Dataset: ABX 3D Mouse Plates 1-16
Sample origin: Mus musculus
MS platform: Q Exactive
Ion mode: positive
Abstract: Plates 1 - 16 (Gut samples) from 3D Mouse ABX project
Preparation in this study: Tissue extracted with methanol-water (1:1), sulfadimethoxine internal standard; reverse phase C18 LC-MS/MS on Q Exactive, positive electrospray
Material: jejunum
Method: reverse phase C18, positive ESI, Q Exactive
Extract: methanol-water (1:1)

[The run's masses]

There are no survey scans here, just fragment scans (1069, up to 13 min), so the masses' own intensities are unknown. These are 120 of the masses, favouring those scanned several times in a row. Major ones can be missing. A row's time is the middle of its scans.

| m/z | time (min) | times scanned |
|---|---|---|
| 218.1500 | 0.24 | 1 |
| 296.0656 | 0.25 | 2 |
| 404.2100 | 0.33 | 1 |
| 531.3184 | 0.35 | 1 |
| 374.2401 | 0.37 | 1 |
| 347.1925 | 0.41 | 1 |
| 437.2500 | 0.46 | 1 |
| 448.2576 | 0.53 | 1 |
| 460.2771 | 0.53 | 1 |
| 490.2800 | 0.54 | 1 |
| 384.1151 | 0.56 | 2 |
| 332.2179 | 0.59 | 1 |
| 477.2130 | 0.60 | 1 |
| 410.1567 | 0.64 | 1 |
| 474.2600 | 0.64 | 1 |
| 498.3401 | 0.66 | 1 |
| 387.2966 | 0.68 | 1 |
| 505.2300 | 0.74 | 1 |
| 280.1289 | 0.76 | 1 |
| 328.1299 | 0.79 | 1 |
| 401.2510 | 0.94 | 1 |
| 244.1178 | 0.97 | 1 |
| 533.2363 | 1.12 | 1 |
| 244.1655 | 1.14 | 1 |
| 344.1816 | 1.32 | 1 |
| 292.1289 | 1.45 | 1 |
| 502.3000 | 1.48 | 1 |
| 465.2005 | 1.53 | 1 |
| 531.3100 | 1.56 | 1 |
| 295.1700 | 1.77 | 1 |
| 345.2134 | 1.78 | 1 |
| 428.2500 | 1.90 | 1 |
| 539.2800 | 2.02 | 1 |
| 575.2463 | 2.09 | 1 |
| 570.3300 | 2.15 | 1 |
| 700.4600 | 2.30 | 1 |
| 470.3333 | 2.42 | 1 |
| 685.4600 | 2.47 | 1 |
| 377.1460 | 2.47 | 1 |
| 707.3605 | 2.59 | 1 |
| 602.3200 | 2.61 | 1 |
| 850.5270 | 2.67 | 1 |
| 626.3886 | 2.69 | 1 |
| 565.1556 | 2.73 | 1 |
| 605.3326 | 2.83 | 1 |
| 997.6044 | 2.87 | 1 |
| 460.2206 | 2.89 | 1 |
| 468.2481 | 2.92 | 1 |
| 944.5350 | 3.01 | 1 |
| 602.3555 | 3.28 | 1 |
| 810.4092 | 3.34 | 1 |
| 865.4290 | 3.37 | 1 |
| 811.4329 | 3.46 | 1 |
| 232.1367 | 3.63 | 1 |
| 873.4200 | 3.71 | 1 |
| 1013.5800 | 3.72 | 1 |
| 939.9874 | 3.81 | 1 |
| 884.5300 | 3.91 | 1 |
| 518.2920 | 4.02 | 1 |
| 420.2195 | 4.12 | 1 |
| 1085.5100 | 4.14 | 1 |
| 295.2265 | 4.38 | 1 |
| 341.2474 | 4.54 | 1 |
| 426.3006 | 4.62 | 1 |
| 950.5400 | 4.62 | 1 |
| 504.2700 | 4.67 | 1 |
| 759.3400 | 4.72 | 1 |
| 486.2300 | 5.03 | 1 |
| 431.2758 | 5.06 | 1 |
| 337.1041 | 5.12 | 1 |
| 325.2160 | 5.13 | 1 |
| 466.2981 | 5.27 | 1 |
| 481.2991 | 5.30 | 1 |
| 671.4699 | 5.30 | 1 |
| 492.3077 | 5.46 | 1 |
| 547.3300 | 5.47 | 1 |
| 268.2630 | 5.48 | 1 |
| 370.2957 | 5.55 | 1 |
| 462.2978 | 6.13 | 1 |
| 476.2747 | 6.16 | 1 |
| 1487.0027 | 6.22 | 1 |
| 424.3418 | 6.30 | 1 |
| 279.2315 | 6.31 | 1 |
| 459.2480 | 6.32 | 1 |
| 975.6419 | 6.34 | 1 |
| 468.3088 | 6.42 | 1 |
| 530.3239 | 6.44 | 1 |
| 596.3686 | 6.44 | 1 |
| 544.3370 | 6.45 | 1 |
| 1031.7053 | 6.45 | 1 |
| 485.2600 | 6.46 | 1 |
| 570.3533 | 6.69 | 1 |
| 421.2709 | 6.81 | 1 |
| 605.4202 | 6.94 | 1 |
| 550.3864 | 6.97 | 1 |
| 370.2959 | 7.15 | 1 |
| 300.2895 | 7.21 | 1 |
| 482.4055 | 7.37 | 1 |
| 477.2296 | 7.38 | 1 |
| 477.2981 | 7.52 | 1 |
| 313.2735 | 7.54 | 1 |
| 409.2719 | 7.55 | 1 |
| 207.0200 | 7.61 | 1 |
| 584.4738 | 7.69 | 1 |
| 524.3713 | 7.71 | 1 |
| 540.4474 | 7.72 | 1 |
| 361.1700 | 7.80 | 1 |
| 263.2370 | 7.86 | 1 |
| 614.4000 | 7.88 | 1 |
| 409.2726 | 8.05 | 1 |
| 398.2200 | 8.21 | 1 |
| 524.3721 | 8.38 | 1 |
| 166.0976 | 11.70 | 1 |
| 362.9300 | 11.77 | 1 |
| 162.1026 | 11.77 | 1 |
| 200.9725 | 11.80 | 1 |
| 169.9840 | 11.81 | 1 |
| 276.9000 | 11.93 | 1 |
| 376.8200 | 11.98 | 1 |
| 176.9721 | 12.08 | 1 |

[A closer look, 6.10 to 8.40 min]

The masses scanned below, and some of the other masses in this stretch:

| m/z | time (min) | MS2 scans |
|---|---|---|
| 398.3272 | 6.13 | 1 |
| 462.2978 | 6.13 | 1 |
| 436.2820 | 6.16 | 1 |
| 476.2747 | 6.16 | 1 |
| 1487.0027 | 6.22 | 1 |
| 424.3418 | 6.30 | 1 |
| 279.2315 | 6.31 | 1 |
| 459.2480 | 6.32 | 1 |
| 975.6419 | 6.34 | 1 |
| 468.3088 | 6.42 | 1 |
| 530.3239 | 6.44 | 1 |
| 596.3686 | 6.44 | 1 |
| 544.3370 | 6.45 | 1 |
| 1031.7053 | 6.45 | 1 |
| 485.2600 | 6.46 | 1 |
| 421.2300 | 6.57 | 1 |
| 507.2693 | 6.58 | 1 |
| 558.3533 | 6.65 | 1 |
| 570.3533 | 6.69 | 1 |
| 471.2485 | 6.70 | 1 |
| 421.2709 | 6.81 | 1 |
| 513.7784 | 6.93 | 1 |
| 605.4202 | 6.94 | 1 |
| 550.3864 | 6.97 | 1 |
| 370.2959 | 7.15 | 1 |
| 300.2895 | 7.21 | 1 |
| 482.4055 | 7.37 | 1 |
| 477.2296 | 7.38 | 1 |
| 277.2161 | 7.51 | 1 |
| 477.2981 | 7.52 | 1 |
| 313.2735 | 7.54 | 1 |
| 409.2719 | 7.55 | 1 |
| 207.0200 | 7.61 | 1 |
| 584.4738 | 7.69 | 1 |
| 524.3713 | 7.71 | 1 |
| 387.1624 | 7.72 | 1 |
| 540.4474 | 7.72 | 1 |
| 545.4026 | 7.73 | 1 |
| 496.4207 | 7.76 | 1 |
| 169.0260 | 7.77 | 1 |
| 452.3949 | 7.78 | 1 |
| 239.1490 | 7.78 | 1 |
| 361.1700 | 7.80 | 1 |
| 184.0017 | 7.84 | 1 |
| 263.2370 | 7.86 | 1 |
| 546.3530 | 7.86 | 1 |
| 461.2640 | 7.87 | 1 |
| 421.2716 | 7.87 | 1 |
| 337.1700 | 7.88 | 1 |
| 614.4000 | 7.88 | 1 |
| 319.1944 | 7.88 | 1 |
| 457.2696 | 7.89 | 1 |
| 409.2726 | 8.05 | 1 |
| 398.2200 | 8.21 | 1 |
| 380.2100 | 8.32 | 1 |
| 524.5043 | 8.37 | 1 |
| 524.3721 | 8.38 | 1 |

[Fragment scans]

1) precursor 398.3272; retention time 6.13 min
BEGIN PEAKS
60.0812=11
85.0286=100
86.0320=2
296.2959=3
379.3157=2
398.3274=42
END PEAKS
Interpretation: Fragment formulas: 85.0286 C4H5O2+, 60.0812 C3H10N+. Lipid: CAR 16:1 (C23H43NO4, [M+H]+).

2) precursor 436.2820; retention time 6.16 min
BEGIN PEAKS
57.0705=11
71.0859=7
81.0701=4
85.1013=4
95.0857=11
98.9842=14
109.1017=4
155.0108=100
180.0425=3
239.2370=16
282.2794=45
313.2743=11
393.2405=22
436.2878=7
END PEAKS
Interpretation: Elutes with scan 1, and together they fit one molecule, C23H43NO4, as [M+H]+ there and [M+K]+ here. Without that clue: Peaks explained: 282.2794 C18H36NO+, 155.0108 C3H8O5P+. Ion formula C21H43NO6P+; adduct and structure open. (p = 0.95) Likely class: Glycerophospholipids.

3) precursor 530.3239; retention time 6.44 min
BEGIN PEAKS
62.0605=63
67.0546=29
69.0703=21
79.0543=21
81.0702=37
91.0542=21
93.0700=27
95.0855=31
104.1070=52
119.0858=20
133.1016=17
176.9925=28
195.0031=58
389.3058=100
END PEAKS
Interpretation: Fragments: 389.3058 C25H41O3+, 104.1070 C5H14NO+, 81.0702 C6H9+, 62.0605 C2H8NO+. Ion formula C27H49NO7P+; adduct and structure open. (p = 0.97) Likely class: Glycerophospholipids.

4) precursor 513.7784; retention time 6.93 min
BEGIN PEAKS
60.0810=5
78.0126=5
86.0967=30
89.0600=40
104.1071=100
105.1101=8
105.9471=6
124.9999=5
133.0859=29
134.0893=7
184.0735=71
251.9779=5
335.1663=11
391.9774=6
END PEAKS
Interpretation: By mass alone: 133.0859 C6H13O3+, 104.1071 C5H14NO+, 89.0600 C4H9O2+, 86.0967 C5H12N+. Possible markers: 133.0859 (polyethylene glycol unit), 104.1071 (choline), 89.0600 (polyethylene glycol unit).

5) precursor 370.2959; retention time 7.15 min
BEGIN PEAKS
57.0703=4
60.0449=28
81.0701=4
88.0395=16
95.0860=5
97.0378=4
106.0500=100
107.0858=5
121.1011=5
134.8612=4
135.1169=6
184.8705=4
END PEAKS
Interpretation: Fragments: 106.0500 C3H8NO3+, 88.0395 C3H6NO2+, 60.0449 C2H6NO+. Ion formula C21H40NO4+; adduct and structure open. (p = 1.00) Likely class: Carboxylic acids and derivatives.

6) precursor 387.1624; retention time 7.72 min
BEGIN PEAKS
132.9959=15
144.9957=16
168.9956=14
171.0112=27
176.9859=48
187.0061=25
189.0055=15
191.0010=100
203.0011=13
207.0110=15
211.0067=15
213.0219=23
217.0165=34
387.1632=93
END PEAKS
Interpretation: Probably not a sample metabolite as such: calcium adduct ion, CaC16H31N2O4S+. (p = 0.79)

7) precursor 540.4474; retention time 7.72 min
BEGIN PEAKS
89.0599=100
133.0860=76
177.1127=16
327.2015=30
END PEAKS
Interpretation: [M+NH4]+ of C28H58O8; a weak lead is CCCCCCCCCCCCCCOCCOCCOCCOCCOCCOCCOCCO or something close to it. (p = 0.61) Likely class: Organooxygen compounds.

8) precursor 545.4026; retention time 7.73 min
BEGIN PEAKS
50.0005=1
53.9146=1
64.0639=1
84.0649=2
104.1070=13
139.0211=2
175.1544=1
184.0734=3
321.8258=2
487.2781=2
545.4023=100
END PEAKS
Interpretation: Elutes with scan 7, and the two masses fit one molecule, C28H58O8, as [M+NH4]+ there and [M+Na]+ here. That would make the ion C28H58NaO8+.

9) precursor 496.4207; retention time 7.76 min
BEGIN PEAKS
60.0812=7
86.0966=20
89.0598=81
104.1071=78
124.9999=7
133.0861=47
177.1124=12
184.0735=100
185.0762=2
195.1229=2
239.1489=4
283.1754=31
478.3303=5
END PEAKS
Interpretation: By mass alone: 133.0861 C6H13O3+, 104.1071 C5H14NO+, 89.0598 C4H9O2+, 86.0966 C5H12N+, 60.0812 C3H10N+. Possible markers: 133.0861 (polyethylene glycol unit), 104.1071 (choline), 89.0598 (polyethylene glycol unit).

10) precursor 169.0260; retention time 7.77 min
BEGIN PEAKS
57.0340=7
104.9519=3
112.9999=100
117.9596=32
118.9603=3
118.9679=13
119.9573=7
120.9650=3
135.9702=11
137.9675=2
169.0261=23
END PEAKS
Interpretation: Likely formula C4H9O5P ([M+H]+, ion C4H10O5P+). (p = 0.84). Likely class: Organic phosphoric acids and derivatives. A better scan would help confirm this.
Possible structures for C4H9O5P [M+H]+ (probability):
- methyl oxiran-2-ylmethyl hydrogen phosphate, COP(=O)(O)OCC1CO1 (0.12)
- COP1(=O)OCC(O)CO1 (0.03)
- none of these (0.85)

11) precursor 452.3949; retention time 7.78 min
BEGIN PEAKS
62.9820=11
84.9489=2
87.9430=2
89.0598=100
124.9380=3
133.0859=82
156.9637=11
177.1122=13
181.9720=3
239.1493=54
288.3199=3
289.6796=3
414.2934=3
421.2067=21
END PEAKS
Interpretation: Likely formula C24H50O6 ([M+NH4]+, ion C24H54NO6+). (p = 0.77).
Possible structures for C24H50O6 [M+NH4]+ (probability):
- CCCCCCCCCCCCCCOCCOCCOCCOCCOCCO (0.47)
- none of these (0.53)

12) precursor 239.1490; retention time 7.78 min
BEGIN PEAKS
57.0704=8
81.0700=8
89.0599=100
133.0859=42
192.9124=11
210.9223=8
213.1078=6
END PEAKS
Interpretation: Fragment formulas: 133.0859 C6H13O3+, 89.0599 C4H9O2+, 57.0704 C4H9+. [M+H]+ of C10H22O6, probably pentaethylene glycol, OCCOCCOCCOCCOCCO. (p = 0.86).
Possible structures for C10H22O6 [M+H]+ (probability):
- pentaethylene glycol, OCCOCCOCCOCCOCCO (0.86)
- none of these (0.14)

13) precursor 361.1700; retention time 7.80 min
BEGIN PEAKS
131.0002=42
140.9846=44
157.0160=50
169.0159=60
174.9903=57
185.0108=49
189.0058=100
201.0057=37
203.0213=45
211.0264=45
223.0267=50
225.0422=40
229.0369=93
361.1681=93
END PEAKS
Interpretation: Probably not a sample metabolite as such: nickel adduct ion, NiC17H35O2S+. (p = 0.69)

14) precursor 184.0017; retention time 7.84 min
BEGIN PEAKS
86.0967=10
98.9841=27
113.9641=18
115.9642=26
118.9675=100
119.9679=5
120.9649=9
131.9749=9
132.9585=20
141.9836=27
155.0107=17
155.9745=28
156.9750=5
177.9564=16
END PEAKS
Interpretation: Likely inorganic or metal-containing ion. (p = 0.80)

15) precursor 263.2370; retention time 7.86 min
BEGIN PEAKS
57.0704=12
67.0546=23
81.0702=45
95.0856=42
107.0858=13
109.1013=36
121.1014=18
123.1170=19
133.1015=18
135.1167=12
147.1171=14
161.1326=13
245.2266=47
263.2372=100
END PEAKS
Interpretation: Mass differences fit H2O to 245.2266. Peaks explained: 245.2266 C18H29+, 123.1170 C9H15+, 109.1013 C8H13+, 95.0856 C7H11+, 81.0702 C6H9+, 67.0546 C5H7+. Ion formula C18H31O+; adduct and structure open. (p = 1.00) Likely class: Fatty Acyls.

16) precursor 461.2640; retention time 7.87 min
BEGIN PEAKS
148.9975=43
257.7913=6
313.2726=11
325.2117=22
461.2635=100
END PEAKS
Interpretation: Likely formula C21H43O7P ([M+Na]+, ion C21H43NaO7P+). (p = 0.74).
Possible structures for C21H43O7P [M+Na]+ (probability):
- CCCCCCCCCCCCCCCC(=O)OCC(O)COP(=O)(O)OCC (0.40)
- CCCCCCCCCCCCCCCC(=O)OCC(O)COP(=O)(OC)OC (0.05)
- none of these (0.55)

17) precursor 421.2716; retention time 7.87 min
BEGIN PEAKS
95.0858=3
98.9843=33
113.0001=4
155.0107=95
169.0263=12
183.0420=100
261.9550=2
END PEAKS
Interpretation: Best ion formula, uncertain: C21H42O6P+. (p = 0.58)

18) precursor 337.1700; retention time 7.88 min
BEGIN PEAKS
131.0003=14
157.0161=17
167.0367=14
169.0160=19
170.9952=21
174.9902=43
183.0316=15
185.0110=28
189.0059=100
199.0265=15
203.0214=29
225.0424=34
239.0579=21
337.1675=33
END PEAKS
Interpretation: Probably not a sample metabolite as such: nickel adduct ion, NiC15H35O2S+. (p = 0.66)

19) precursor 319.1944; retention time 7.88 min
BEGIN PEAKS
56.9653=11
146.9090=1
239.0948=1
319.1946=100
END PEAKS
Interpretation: Probably not a sample metabolite as such: calcium adduct ion, CaC18H31O2+. A better scan would help confirm this. (p = 0.74)

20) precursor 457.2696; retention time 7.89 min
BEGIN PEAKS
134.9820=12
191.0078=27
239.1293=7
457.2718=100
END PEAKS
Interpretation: Likely formula C22H43O6P ([M+Na]+, ion C22H43NaO6P+). A better scan would help confirm this. (p = 0.79)

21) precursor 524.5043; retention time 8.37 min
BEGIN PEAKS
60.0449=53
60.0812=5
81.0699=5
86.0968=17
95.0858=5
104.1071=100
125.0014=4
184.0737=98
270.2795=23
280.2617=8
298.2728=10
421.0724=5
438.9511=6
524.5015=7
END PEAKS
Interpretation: By mass alone: 104.1071 C5H14NO+, 95.0858 C7H11+, 86.0968 C5H12N+, 81.0699 C6H9+, 60.0449 C2H6NO+. Possible markers: 104.1071 (choline).

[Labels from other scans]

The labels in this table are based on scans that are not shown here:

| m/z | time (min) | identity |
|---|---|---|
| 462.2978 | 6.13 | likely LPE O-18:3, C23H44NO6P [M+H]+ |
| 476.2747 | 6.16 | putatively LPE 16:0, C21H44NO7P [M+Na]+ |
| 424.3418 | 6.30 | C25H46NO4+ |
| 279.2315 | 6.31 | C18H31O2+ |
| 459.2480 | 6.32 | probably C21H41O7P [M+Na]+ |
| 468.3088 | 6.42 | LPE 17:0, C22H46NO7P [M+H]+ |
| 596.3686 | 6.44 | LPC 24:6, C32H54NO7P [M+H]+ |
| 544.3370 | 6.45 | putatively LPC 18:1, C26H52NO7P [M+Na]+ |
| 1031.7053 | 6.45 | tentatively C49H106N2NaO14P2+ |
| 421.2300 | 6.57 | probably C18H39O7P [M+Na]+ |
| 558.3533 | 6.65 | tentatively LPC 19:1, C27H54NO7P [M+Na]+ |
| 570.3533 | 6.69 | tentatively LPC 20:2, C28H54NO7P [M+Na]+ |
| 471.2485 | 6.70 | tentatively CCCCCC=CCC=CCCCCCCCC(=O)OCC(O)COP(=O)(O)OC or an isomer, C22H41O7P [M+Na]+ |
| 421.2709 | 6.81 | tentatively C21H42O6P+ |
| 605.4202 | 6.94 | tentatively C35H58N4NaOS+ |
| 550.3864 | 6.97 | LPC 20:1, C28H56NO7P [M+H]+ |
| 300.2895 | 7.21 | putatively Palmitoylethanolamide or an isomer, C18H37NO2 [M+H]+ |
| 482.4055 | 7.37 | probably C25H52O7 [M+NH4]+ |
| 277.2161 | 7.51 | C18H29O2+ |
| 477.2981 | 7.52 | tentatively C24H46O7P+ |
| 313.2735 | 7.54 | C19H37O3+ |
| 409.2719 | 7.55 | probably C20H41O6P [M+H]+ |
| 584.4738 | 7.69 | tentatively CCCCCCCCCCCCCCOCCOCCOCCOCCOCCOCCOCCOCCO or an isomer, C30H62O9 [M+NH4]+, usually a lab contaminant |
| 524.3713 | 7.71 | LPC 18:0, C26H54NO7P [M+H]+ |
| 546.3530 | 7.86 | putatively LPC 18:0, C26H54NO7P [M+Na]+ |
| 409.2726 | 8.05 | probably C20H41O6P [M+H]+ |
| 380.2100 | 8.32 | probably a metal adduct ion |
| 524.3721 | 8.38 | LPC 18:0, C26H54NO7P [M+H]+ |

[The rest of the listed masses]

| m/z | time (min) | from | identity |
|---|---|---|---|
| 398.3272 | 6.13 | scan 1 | CAR 16:1, C23H43NO4 [M+H]+ |
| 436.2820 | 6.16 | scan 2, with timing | C21H43NO6P+, though it may just be [M+K]+ of the molecule that gives 398.3272 (CAR 16:1) |
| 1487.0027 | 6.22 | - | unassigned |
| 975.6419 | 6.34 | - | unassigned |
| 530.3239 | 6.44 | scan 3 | C27H49NO7P+ |
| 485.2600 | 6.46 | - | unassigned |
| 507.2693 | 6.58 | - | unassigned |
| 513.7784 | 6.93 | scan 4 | unassigned |
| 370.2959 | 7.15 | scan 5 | C21H40NO4+ |
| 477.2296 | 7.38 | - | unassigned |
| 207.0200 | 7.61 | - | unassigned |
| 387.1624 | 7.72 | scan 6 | probably a calcium adduct ion |
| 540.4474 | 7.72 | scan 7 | tentatively CCCCCCCCCCCCCCOCCOCCOCCOCCOCCOCCOCCO or an isomer, C28H58O8 [M+NH4]+, usually a lab contaminant |
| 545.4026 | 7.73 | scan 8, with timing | probably [M+Na]+ of the molecule that gives 540.4474 (tentatively CCCCCCCCCCCCCCOCCOCCOCCOCCOCCOCCOCCO or an isomer), usually a lab contaminant |
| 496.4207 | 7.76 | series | probably an ethoxylated polymer, in a series with steps of C2H4O |
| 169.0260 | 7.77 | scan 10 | probably C4H9O5P [M+H]+ |
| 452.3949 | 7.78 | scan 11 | probably C24H50O6 [M+NH4]+, in a PEG-type series, so probably a contaminant |
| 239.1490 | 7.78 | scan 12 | likely pentaethylene glycol, C10H22O6 [M+H]+, usually a lab contaminant |
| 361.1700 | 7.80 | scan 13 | probably a nickel adduct ion |
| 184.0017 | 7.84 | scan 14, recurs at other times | probably an inorganic or metal-containing ion (perhaps background, or a peak's tail) |
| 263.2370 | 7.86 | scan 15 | C18H31O+ |
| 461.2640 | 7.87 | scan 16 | probably C21H43O7P [M+Na]+ |
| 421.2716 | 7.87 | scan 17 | tentatively C21H42O6P+ |
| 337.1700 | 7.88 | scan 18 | probably a nickel adduct ion |
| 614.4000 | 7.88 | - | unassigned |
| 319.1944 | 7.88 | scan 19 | probably a calcium adduct ion |
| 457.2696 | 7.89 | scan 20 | probably C22H43O6P [M+Na]+ |
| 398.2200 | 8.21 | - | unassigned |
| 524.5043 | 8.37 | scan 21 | unassigned |

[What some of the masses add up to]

- At 7.72 min, 2 masses probably come from one molecule, tentatively CCCCCCCCCCCCCCOCCOCCOCCOCCOCCOCCOCCO or an isomer (C28H58O8), usually a lab contaminant: 540.4474 [M+NH4]+ and 545.4026 [M+Na]+.